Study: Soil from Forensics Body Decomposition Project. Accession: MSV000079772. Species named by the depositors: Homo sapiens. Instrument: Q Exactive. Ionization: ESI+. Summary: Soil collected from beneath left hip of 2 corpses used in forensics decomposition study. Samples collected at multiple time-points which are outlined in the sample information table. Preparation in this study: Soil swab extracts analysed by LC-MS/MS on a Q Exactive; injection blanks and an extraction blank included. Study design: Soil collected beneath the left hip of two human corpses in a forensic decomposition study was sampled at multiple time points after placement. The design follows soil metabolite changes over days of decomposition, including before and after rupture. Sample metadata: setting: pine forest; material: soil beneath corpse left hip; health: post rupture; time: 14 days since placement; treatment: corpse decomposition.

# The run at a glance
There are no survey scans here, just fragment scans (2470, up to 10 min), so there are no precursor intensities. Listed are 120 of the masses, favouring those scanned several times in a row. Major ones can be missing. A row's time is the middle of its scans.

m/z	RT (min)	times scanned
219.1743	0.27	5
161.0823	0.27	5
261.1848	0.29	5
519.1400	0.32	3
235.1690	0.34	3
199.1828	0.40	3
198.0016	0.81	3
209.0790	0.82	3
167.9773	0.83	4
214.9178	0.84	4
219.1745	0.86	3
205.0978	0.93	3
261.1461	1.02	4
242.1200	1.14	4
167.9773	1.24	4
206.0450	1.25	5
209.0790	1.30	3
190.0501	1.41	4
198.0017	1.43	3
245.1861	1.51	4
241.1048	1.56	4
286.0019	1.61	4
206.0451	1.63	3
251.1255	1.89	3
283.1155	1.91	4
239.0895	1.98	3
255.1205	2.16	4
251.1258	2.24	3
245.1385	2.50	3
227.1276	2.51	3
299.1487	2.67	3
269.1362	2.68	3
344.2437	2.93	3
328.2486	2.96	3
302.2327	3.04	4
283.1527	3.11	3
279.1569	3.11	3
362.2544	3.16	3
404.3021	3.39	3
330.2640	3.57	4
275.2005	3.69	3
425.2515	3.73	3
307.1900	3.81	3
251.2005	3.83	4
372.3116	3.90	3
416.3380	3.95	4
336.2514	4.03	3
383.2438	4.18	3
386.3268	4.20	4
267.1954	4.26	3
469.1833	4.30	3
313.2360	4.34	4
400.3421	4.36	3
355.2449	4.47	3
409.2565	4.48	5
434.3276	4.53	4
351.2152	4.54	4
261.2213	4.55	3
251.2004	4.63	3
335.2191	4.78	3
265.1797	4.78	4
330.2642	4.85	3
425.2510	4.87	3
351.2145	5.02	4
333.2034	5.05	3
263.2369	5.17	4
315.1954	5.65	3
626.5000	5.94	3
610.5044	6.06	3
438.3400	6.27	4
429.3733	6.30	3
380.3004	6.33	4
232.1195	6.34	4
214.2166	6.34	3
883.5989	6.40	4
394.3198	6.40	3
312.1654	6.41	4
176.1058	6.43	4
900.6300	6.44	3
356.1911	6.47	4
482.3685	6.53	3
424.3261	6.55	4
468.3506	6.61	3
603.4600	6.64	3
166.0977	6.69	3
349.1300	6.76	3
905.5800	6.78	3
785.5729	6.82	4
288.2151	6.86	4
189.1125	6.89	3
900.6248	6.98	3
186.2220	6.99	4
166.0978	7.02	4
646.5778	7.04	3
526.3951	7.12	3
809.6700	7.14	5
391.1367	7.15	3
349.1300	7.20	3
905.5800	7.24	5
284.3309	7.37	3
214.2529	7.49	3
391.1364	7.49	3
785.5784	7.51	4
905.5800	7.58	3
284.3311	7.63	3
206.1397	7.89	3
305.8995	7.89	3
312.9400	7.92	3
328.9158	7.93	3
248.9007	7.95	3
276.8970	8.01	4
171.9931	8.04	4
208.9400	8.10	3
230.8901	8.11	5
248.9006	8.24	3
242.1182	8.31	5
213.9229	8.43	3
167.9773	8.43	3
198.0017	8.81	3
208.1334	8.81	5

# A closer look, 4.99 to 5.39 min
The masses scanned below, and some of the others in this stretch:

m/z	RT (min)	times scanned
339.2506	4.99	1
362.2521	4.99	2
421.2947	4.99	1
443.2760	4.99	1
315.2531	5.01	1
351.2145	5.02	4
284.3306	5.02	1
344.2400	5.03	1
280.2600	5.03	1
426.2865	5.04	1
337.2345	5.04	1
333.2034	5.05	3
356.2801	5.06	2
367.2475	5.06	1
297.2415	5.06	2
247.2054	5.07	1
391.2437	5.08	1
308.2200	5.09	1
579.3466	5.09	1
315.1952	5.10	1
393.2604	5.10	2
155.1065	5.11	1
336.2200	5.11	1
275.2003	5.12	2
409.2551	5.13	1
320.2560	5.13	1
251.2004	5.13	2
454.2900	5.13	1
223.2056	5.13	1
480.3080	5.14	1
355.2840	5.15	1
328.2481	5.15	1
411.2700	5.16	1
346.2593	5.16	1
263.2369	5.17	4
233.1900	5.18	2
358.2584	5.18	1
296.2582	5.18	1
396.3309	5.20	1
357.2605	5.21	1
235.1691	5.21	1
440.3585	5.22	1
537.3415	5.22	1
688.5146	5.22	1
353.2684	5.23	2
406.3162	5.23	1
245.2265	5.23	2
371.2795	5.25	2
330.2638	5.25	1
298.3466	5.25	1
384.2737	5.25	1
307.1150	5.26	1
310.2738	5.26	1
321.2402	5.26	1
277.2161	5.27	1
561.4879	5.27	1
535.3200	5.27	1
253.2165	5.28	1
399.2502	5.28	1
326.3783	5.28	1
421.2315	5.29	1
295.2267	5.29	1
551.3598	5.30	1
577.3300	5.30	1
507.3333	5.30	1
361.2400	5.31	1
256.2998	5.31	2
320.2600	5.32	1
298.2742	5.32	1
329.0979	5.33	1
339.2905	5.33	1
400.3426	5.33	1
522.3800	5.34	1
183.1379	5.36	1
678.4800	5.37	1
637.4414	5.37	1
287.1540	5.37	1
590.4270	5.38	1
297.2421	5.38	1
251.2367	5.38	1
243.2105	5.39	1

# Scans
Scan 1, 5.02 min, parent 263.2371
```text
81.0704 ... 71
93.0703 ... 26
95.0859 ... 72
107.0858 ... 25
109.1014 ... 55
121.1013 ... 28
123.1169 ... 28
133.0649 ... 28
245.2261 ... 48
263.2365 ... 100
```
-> Composition C18H31O+; not identified further. Estimated probability 1.00. Likely class: Fatty Acyls.
Peak formulas, by exact mass: 81.0704 C6H9+; 93.0703 C7H9+; 95.0859 C7H11+; 107.0858 C8H11+; 109.1014 C8H13+; 123.1169 C9H15+; 245.2261 C18H29+; 263.2365 precursor

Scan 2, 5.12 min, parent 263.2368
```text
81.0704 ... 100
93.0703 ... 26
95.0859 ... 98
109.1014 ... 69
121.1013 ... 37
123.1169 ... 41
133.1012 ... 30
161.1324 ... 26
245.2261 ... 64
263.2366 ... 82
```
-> Composition C18H31O+; not identified further. Estimated probability 1.00. Likely class: Fatty Acyls.
Peak formulas, by exact mass: 81.0704 C6H9+; 93.0703 C7H9+; 95.0859 C7H11+; 109.1014 C8H13+; 123.1169 C9H15+; 161.1324 C12H17+; 245.2261 C18H29+; 263.2366 precursor

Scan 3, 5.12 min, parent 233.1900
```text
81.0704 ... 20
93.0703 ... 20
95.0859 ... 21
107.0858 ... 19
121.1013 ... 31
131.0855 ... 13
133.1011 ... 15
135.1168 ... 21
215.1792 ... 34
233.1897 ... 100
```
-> Composition C16H25O+; not identified further. Estimated probability 1.00.
Peak formulas, by exact mass: 81.0704 C6H9+; 93.0703 C7H9+; 95.0859 C7H11+; 107.0858 C8H11+; 131.0855 C10H11+; 215.1792 C16H23+; 233.1897 precursor

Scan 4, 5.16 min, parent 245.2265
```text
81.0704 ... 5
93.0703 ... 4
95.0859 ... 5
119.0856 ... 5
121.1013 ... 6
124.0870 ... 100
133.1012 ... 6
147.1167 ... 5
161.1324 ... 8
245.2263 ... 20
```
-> Composition C18H29+; not identified further. Much of the strong signal is not assigned to this ion.

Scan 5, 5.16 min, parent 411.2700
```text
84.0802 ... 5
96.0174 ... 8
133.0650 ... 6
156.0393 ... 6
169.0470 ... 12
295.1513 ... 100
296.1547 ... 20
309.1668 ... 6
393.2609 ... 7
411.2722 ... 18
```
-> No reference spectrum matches. Formula candidates: C18H39N2O8+, score 0.15. Small ions: 84.0802 C5H10N+.

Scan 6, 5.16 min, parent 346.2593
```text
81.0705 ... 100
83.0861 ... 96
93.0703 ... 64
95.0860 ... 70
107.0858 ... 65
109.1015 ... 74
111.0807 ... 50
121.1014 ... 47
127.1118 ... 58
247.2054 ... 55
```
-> Composition C18H36NO5+; not identified further. Estimated probability 1.00.
Peak formulas, by exact mass: 81.0705 C6H9+; 83.0861 C6H11+; 93.0703 C7H9+; 95.0860 C7H11+; 107.0858 C8H11+; 109.1015 C8H13+; 111.0807 C7H11O+; 127.1118 C8H15O+; 247.2054 C17H27O+

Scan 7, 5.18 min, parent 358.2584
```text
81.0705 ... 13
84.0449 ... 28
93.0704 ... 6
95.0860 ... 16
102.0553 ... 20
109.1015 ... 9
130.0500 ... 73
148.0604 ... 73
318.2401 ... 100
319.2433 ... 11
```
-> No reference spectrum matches. No formula scored well. Small ions: 130.0500 C5H8NO3+, 109.1015 C8H13+, 102.0553 C4H8NO2+, 95.0860 C7H11+, 93.0704 C7H9+, 84.0449 C4H6NO+, 81.0705 C6H9+. Possible markers: 84.0449 (glutamate or glutamine fragment).

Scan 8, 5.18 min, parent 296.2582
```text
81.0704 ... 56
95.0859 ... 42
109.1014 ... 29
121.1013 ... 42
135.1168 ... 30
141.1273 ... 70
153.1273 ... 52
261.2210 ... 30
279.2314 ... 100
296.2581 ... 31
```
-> Composition C18H34NO2+; not identified further. Estimated probability 1.00.
Peak formulas, by exact mass: 81.0704 C6H9+; 95.0859 C7H11+; 109.1014 C8H13+; 141.1273 C9H17O+; 153.1273 C10H17O+; 261.2210 C18H29O+; 279.2314 C18H31O2+; 296.2581 precursor

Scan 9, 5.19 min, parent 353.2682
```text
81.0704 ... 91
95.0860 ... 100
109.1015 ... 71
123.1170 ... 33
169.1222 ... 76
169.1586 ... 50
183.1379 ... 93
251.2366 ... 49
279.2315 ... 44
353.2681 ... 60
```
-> Composition C21H37O4+; not identified further. Estimated probability 1.00.
Peak formulas, by exact mass: 81.0704 C6H9+; 95.0860 C7H11+; 109.1015 C8H13+; 123.1170 C9H15+; 169.1222 C10H17O2+; 169.1586 C11H21O+; 183.1379 C11H19O2+; 251.2366 C17H31O+; 279.2315 C18H31O2+; 353.2681 precursor

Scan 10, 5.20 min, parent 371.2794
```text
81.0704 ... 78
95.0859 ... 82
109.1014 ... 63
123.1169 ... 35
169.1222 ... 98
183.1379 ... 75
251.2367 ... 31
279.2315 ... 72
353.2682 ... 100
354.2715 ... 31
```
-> C21H39O5+; most likely C21H38O5 as [M+H]+. No structure assigned. Estimated probability 0.85.
Peak formulas, by exact mass: 81.0704 C6H9+; 95.0859 C7H11+; 109.1014 C8H13+; 123.1169 C9H15+; 169.1222 C10H17O2+; 183.1379 C11H19O2+; 251.2367 C17H31O+; 279.2315 C18H31O2+; 353.2682 C21H37O4+

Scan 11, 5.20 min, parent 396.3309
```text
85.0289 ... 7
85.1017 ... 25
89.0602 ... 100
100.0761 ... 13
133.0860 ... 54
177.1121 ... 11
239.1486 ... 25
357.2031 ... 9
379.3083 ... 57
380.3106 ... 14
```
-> C20H46NO6+; most likely C20H42O6 as [M+NH4]+. No structure assigned. Estimated probability 0.94. Likely class: Organooxygen compounds.
Peak formulas, by exact mass: 85.0289 C4H5O2+; 85.1017 C6H13+; 89.0602 C4H9O2+; 177.1121 C8H17O4+; 239.1486 C10H23O6+; 379.3083 C20H43O6+
Ranked candidates for C20H42O6 [M+NH4]+: 2-[2-[2-[2-(2-decoxyethoxy)ethoxy]ethoxy]ethoxy]ethanol, CCCCCCCCCCOCCOCCOCCOCCOCCO: 0.52; CCCCC(C)CCCCOCCOCCOCCOCCOCCO: 0.06; CCCCCCC(C)CCOCCOCCOCCOCCOCCO: 0.05; CC(C)CCCCCCCOCCOCCOCCOCCOCCO: 0.04; CCCCCC(C)CCCOCCOCCOCCOCCOCCO: 0.04; other: 0.29

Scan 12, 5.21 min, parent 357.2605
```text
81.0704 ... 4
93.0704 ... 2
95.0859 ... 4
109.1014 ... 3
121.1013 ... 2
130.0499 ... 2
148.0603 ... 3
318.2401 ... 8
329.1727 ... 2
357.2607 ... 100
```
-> Tentative composition C18H38NaO5+. Another ion of the same compound would help confirm this. Estimated probability 0.70.
Peak formulas, by exact mass: 81.0704 C6H9+; 93.0704 C7H9+; 95.0859 C7H11+; 109.1014 C8H13+; 357.2607 precursor

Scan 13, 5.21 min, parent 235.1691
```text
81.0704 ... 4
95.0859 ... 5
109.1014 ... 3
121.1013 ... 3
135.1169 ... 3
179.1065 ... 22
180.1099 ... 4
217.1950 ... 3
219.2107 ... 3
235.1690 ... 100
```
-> Composition C15H23O2+; not identified further. Estimated probability 1.00.
Peak formulas, by exact mass: 81.0704 C6H9+; 95.0859 C7H11+; 109.1014 C8H13+; 179.1065 C11H15O2+; 235.1690 precursor

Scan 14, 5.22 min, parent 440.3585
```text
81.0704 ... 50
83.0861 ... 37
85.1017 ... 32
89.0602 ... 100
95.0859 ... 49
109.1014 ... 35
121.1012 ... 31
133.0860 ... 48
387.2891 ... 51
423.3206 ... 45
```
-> Composition C22H50NO7+; not identified further. Estimated probability 0.98. Likely class: Organooxygen compounds. A better scan would help confirm this.
Peak formulas, by exact mass: 81.0704 C6H9+; 83.0861 C6H11+; 85.1017 C6H13+; 89.0602 C4H9O2+; 95.0859 C7H11+; 109.1014 C8H13+

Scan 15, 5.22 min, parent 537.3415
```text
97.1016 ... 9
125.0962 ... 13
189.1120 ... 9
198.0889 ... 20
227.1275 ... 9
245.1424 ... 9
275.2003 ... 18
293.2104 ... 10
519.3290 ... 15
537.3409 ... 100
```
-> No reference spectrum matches. No formula scored well. Small ions: 97.1016 C7H13+.

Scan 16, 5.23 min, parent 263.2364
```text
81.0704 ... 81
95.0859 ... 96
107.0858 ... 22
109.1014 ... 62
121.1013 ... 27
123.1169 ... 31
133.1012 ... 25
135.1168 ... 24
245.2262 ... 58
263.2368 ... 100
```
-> Composition C18H31O+; not identified further. Estimated probability 1.00.
Peak formulas, by exact mass: 81.0704 C6H9+; 95.0859 C7H11+; 107.0858 C8H11+; 109.1014 C8H13+; 123.1169 C9H15+; 245.2262 C18H29+; 263.2368 precursor

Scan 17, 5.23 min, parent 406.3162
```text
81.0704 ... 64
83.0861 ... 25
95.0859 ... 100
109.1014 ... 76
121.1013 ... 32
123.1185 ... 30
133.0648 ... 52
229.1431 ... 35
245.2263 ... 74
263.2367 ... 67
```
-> C21H44NO6+; most likely C21H40O6 as [M+NH4]+. No structure assigned. Estimated probability 0.90.
Peak formulas, by exact mass: 81.0704 C6H9+; 83.0861 C6H11+; 95.0859 C7H11+; 109.1014 C8H13+; 133.0648 C9H9O+; 245.2263 C18H29+; 263.2367 C18H31O+

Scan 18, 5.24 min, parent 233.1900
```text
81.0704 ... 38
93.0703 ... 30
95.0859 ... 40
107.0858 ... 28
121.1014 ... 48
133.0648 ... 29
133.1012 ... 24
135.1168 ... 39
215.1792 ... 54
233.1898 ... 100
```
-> Composition C16H25O+; not identified further. Estimated probability 1.00.
Peak formulas, by exact mass: 81.0704 C6H9+; 93.0703 C7H9+; 95.0859 C7H11+; 107.0858 C8H11+; 133.0648 C9H9O+; 215.1792 C16H23+; 233.1898 precursor

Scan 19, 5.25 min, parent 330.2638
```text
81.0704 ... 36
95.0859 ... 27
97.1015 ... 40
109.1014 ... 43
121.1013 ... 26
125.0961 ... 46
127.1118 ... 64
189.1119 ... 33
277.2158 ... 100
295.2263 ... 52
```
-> C18H36NO4+; most likely C18H32O4 as [M+NH4]+. No structure assigned. Estimated probability 0.95.
Peak formulas, by exact mass: 81.0704 C6H9+; 95.0859 C7H11+; 97.1015 C7H13+; 109.1014 C8H13+; 125.0961 C8H13O+; 127.1118 C8H15O+; 189.1119 C9H17O4+; 277.2158 C18H29O2+; 295.2263 C18H31O3+

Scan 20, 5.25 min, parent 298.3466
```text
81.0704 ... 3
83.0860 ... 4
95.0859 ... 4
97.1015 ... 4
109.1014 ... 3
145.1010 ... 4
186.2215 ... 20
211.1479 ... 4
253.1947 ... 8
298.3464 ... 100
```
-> Composition C20H44N+; not identified further.

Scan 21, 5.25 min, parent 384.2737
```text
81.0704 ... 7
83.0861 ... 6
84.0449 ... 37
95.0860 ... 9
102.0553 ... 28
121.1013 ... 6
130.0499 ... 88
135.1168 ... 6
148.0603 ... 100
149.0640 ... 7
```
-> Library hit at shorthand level: FA 16:1 amide of glutamic acid | C21H37NO5 | [M+H]+. The chain is known only by its carbons and double bonds. Compound class: N-acyl amide.
Peak formulas, by exact mass: 81.0704 C6H9+; 83.0861 C6H11+; 84.0449 C4H6NO+; 95.0860 C7H11+; 102.0553 C4H8NO2+; 130.0499 C5H8NO3+; 148.0603 C5H10NO4+

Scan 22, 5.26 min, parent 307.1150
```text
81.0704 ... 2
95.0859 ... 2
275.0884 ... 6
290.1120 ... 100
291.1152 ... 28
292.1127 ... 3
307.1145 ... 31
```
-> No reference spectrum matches. Formula candidates: C20H19OS+, score 0.39; C14H20NaO6+, score 0.11.

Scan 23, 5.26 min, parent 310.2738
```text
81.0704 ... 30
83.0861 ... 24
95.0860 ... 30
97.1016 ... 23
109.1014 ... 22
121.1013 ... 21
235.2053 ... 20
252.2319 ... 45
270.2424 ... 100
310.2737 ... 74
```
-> Composition C19H36NO2+; not identified further. Estimated probability 0.94.
Peak formulas, by exact mass: 81.0704 C6H9+; 83.0861 C6H11+; 95.0860 C7H11+; 97.1016 C7H13+; 109.1014 C8H13+; 235.2053 C16H27O+; 252.2319 C16H30NO+; 270.2424 C16H32NO2+; 310.2737 precursor

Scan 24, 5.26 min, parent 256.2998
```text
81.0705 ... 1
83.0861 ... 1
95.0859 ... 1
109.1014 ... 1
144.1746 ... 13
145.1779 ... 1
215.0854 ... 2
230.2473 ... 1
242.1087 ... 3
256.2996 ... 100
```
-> Composition C17H38N+; not identified further. Estimated probability 1.00. Likely class: Organonitrogen compounds.
Peak formulas, by exact mass: 83.0861 C6H11+; 144.1746 C9H22N+; 256.2996 precursor

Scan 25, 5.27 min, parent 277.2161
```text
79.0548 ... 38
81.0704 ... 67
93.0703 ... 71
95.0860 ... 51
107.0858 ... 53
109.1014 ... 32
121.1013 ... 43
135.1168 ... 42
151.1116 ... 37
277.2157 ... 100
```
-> Composition C18H29O2+; not identified further. Estimated probability 1.00.
Peak formulas, by exact mass: 79.0548 C6H7+; 81.0704 C6H9+; 93.0703 C7H9+; 95.0860 C7H11+; 107.0858 C8H11+; 109.1014 C8H13+; 151.1116 C10H15O+; 277.2157 precursor

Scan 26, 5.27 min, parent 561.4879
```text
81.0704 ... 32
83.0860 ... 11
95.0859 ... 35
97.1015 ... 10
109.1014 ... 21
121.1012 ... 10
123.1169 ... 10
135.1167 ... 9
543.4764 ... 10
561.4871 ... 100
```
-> Composition C36H65O4+; not identified further. Estimated probability 1.00.
Peak formulas, by exact mass: 81.0704 C6H9+; 83.0860 C6H11+; 95.0859 C7H11+; 97.1015 C7H13+; 109.1014 C8H13+; 123.1169 C9H15+; 543.4764 C36H63O3+; 561.4871 precursor

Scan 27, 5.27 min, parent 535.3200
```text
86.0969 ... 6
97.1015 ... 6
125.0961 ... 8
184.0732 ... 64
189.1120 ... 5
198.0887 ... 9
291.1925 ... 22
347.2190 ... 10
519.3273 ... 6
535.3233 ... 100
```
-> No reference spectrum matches. No formula scored well. Small ions: 97.1015 C7H13+, 86.0969 C5H12N+.

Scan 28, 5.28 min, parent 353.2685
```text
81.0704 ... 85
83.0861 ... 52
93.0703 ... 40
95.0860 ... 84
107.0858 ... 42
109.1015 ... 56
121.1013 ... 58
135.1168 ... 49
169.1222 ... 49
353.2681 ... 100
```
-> Elutes with scan 10, and together they fit one molecule, C21H38O5, as [M+H]+ there and [M+H-H2O]+ here. The ion is then C21H37O4+.
Peak formulas, by exact mass: 81.0704 C6H9+; 83.0861 C6H11+; 93.0703 C7H9+; 95.0860 C7H11+; 107.0858 C8H11+; 109.1015 C8H13+; 169.1222 C10H17O2+; 353.2681 precursor

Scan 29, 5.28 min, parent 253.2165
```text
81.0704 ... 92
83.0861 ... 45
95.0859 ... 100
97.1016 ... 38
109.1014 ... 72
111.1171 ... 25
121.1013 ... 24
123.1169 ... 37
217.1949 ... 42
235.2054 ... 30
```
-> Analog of FA 20:2; mass difference -56.0626, -C4H8. Formula C16H28O2, [M+H]+. Probably C4H8 fewer (shorter chain); the site is not known. The formula is firmer than the structure.
Peak formulas, by exact mass: 81.0704 C6H9+; 83.0861 C6H11+; 95.0859 C7H11+; 97.1016 C7H13+; 109.1014 C8H13+; 111.1171 C8H15+; 123.1169 C9H15+; 217.1949 C16H25+; 235.2054 C16H27O+

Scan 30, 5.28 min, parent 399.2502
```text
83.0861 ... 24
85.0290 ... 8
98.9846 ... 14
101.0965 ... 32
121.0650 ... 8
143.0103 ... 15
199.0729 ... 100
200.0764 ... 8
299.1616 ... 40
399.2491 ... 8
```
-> Tentative: Tri(butoxyethyl)phosphate (C18H39O7P, [M+H]+), CCCCOCCOP(=O)(OCCOCCCC)OCCOCCCC, or a close isomer. Class: Organic acids and derivatives / Organic phosphoric acids and derivatives.
Peak formulas, by exact mass: 83.0861 C6H11+; 98.9846 H4O4P+; 101.0965 C6H13O+; 143.0103 C2H8O5P+; 199.0729 C6H16O5P+; 299.1616 C12H28O6P+; 399.2491 precursor

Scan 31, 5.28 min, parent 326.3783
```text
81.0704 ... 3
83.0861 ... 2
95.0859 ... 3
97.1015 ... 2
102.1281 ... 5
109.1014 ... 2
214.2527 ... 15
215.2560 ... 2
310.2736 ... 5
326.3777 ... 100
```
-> Composition C22H48N+; not identified further. Estimated probability 0.95. Likely class: Organonitrogen compounds.
Peak formulas, by exact mass: 83.0861 C6H11+; 97.1015 C7H13+; 102.1281 C6H16N+; 214.2527 C14H32N+; 326.3777 precursor

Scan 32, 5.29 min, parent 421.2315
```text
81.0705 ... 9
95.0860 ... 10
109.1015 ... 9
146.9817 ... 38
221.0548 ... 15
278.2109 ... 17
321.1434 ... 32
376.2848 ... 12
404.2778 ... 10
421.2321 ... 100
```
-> Appears at about the same time as scan 30, and the two masses fit one molecule, C18H39O7P, as [M+H]+ there and [M+Na]+ here. [M+Na]+ of C18H39O7P, probably Tri(butoxyethyl)phosphate, CCCCOCCOP(=O)(OCCOCCCC)OCCOCCCC. Estimated probability 0.82.
Peak formulas, by exact mass: 81.0705 C6H9+; 95.0860 C7H11+; 109.1015 C8H13+; 146.9817 C2H5NaO4P+; 221.0548 C6H15NaO5P+; 321.1434 C12H27NaO6P+; 421.2321 precursor
Ranked candidates for C18H39O7P [M+Na]+: Tri(butoxyethyl)phosphate, CCCCOCCOP(=O)(OCCOCCCC)OCCOCCCC: 0.87; tris[2-(2-methylpropoxy)ethyl] phosphate, CC(C)COCCOP(=O)(OCCOCC(C)C)OCCOCC(C)C: 0.10; other: 0.03

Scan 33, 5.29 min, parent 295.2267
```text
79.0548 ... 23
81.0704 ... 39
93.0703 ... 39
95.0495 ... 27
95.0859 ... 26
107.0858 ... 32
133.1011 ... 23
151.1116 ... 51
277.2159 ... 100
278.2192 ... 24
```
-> Composition C18H31O3+; not identified further. Estimated probability 1.00.
Peak formulas, by exact mass: 79.0548 C6H7+; 81.0704 C6H9+; 93.0703 C7H9+; 95.0495 C6H7O+; 95.0859 C7H11+; 107.0858 C8H11+; 151.1116 C10H15O+; 277.2159 C18H29O2+

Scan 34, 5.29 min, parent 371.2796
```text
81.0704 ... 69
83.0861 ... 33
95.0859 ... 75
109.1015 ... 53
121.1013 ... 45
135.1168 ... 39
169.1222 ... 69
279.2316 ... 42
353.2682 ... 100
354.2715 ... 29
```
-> Probably MG 18:2;O, C21H38O5, as [M+H]+. Estimated probability 0.75.
Peak formulas, by exact mass: 81.0704 C6H9+; 83.0861 C6H11+; 95.0859 C7H11+; 109.1015 C8H13+; 169.1222 C10H17O2+; 279.2316 C18H31O2+; 353.2682 C21H37O4+

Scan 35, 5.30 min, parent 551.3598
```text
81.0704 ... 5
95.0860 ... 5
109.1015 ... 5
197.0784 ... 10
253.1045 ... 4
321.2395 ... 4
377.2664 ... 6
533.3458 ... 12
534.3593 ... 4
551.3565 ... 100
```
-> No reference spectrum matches. No formula scored well. Small ions: 109.1015 C8H13+, 95.0860 C7H11+, 81.0704 C6H9+.

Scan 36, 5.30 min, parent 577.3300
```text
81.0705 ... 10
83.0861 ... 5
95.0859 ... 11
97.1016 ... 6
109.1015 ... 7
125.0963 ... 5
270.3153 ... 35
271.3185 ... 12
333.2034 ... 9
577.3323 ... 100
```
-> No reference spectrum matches. No formula scored well. Small ions: 109.1015 C8H13+, 97.1016 C7H13+, 95.0859 C7H11+, 83.0861 C6H11+, 81.0705 C6H9+.

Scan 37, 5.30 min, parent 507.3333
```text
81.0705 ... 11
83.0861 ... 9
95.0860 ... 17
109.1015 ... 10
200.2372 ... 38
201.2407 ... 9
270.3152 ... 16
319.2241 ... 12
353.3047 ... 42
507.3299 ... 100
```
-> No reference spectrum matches. No formula scored well. Small ions: 109.1015 C8H13+, 95.0860 C7H11+, 83.0861 C6H11+, 81.0705 C6H9+.

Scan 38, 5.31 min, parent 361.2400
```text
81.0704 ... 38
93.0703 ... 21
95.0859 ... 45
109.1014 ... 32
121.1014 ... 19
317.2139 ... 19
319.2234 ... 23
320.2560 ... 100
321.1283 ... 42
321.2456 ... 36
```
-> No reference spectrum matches. No formula scored well. Small ions: 109.1014 C8H13+, 95.0859 C7H11+, 93.0703 C7H9+, 81.0704 C6H9+.

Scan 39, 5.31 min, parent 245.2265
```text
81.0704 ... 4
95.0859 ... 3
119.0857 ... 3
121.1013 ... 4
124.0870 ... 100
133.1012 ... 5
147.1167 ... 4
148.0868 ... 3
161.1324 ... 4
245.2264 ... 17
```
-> Composition C18H29+; not identified further. May be an in-source fragment. Much of the strong signal is not assigned to this ion.

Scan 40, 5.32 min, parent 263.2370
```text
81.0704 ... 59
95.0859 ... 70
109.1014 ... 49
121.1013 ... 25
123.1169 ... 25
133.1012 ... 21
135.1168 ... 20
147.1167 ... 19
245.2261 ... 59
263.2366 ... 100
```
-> Composition C18H31O+; not identified further. Estimated probability 1.00. Likely class: Fatty Acyls. May be an in-source fragment.
Peak formulas, by exact mass: 81.0704 C6H9+; 95.0859 C7H11+; 109.1014 C8H13+; 123.1169 C9H15+; 147.1167 C11H15+; 245.2261 C18H29+; 263.2366 precursor

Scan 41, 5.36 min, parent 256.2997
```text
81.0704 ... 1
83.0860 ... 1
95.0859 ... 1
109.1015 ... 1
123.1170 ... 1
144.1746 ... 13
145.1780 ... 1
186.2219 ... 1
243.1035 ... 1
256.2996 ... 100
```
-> Composition C17H38N+; not identified further. Estimated probability 1.00. Likely class: Organonitrogen compounds.
Peak formulas, by exact mass: 83.0860 C6H11+; 144.1746 C9H22N+; 186.2219 C12H28N+; 256.2996 precursor

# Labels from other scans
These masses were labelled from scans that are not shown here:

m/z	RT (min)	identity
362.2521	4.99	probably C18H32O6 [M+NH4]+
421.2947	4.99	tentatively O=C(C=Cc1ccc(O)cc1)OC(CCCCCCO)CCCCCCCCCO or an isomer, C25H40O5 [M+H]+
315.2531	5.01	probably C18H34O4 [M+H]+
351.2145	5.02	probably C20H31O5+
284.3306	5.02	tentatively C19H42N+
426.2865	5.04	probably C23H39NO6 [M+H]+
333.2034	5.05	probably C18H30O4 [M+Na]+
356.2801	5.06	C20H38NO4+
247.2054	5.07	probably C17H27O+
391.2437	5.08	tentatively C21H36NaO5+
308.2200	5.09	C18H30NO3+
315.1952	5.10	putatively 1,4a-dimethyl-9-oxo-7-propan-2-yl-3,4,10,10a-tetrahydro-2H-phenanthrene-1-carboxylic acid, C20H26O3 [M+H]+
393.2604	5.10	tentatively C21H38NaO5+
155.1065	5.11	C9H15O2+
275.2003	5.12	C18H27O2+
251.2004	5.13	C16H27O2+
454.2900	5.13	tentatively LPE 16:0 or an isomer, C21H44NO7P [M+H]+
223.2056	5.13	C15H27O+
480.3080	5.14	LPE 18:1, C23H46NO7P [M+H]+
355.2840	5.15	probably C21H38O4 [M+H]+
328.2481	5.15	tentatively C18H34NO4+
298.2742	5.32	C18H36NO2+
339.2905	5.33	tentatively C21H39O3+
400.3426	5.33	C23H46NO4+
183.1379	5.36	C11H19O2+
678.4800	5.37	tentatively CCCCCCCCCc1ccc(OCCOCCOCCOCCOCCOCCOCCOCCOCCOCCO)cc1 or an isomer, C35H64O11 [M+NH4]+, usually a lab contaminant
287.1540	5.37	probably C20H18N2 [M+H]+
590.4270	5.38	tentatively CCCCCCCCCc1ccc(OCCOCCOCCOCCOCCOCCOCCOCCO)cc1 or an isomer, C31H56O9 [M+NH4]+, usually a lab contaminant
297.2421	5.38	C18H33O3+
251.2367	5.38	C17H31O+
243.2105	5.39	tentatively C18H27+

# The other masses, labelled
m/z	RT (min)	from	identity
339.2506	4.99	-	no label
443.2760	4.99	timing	probably [M+Na]+ of the molecule that gives 421.2947 (tentatively O=C(C=Cc1ccc(O)cc1)OC(CCCCCCO)CCCCCCCCCO or an isomer)
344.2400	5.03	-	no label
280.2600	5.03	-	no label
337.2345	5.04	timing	probably [M+Na]+ of the molecule that gives 315.2531 (C18H34O4)
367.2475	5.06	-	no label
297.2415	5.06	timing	probably [M+H-H2O]+ of the molecule that gives 315.2531 (C18H34O4)
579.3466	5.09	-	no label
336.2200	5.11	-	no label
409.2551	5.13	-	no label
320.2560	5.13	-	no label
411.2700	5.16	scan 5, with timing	probably [M+Na]+ of the molecule that gives 406.3162 (C21H40O6)
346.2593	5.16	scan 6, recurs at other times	C18H36NO5+ (perhaps background, or a peak's tail)
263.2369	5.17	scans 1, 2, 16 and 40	C18H31O+
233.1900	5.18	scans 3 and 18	C16H25O+
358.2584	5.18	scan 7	no label
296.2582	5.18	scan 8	C18H34NO2+
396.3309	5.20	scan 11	probably C20H42O6 [M+NH4]+
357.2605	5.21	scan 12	tentatively C18H38NaO5+
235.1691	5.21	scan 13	C15H23O2+
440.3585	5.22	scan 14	probably C22H50NO7+
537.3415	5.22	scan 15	no label
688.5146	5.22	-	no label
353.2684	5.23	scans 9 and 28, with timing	probably [M+H-H2O]+ of the molecule that gives 371.2795 (likely MG 18:2;O)
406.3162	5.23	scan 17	probably C21H40O6 [M+NH4]+
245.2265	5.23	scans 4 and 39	probably C18H29+ (the spectrum may be mixed)
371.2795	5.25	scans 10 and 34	likely MG 18:2;O, C21H38O5 [M+H]+
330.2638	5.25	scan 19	probably C18H32O4 [M+NH4]+
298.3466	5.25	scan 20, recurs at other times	probably C20H44N+ (perhaps background, or a peak's tail)
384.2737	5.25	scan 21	putatively FA 16:1 amide of glutamic acid, C21H37NO5 [M+H]+
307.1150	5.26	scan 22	no label
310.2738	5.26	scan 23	C19H36NO2+
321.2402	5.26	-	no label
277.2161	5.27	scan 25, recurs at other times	C18H29O2+ (perhaps background, or a peak's tail)
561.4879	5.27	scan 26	C36H65O4+
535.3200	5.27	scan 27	no label
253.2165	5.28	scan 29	probably C16H28O2 [M+H]+
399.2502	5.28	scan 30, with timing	probably [M+H]+ of the molecule that gives 421.2315 (likely Tri(butoxyethyl)phosphate), usually a lab contaminant
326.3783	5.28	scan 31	C22H48N+
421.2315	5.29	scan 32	likely Tri(butoxyethyl)phosphate, C18H39O7P [M+Na]+, usually a lab contaminant
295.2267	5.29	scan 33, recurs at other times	C18H31O3+ (perhaps background, or a peak's tail)
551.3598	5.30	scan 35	no label
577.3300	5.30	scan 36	no label
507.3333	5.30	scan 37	no label
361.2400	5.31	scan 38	no label
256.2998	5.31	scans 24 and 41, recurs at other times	C17H38N+ (perhaps background, or a peak's tail)
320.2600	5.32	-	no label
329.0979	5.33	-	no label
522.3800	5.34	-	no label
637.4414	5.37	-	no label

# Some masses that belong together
- At 4.99 min, 2 masses probably come from one molecule, tentatively O=C(C=Cc1ccc(O)cc1)OC(CCCCCCO)CCCCCCCCCO or an isomer (C25H40O5): 421.2947 [M+H]+ and 443.2760 [M+Na]+.
- At 5.01 min, 3 masses probably come from one molecule, C18H34O4: 315.2531 [M+H]+, 337.2345 [M+Na]+ and 297.2415 [M+H-H2O]+.
- At 5.23 min, 2 masses probably come from one molecule, C21H40O6: 406.3162 [M+NH4]+ and 411.2700 [M+Na]+.
- At 5.25 min, 2 masses probably come from one molecule, likely MG 18:2;O (C21H38O5): 371.2795 [M+H]+ and 353.2684 [M+H-H2O]+.
- At 5.29 min, 2 masses probably come from one molecule, likely Tri(butoxyethyl)phosphate (C18H39O7P), usually a lab contaminant: 421.2315 [M+Na]+ and 399.2502 [M+H]+.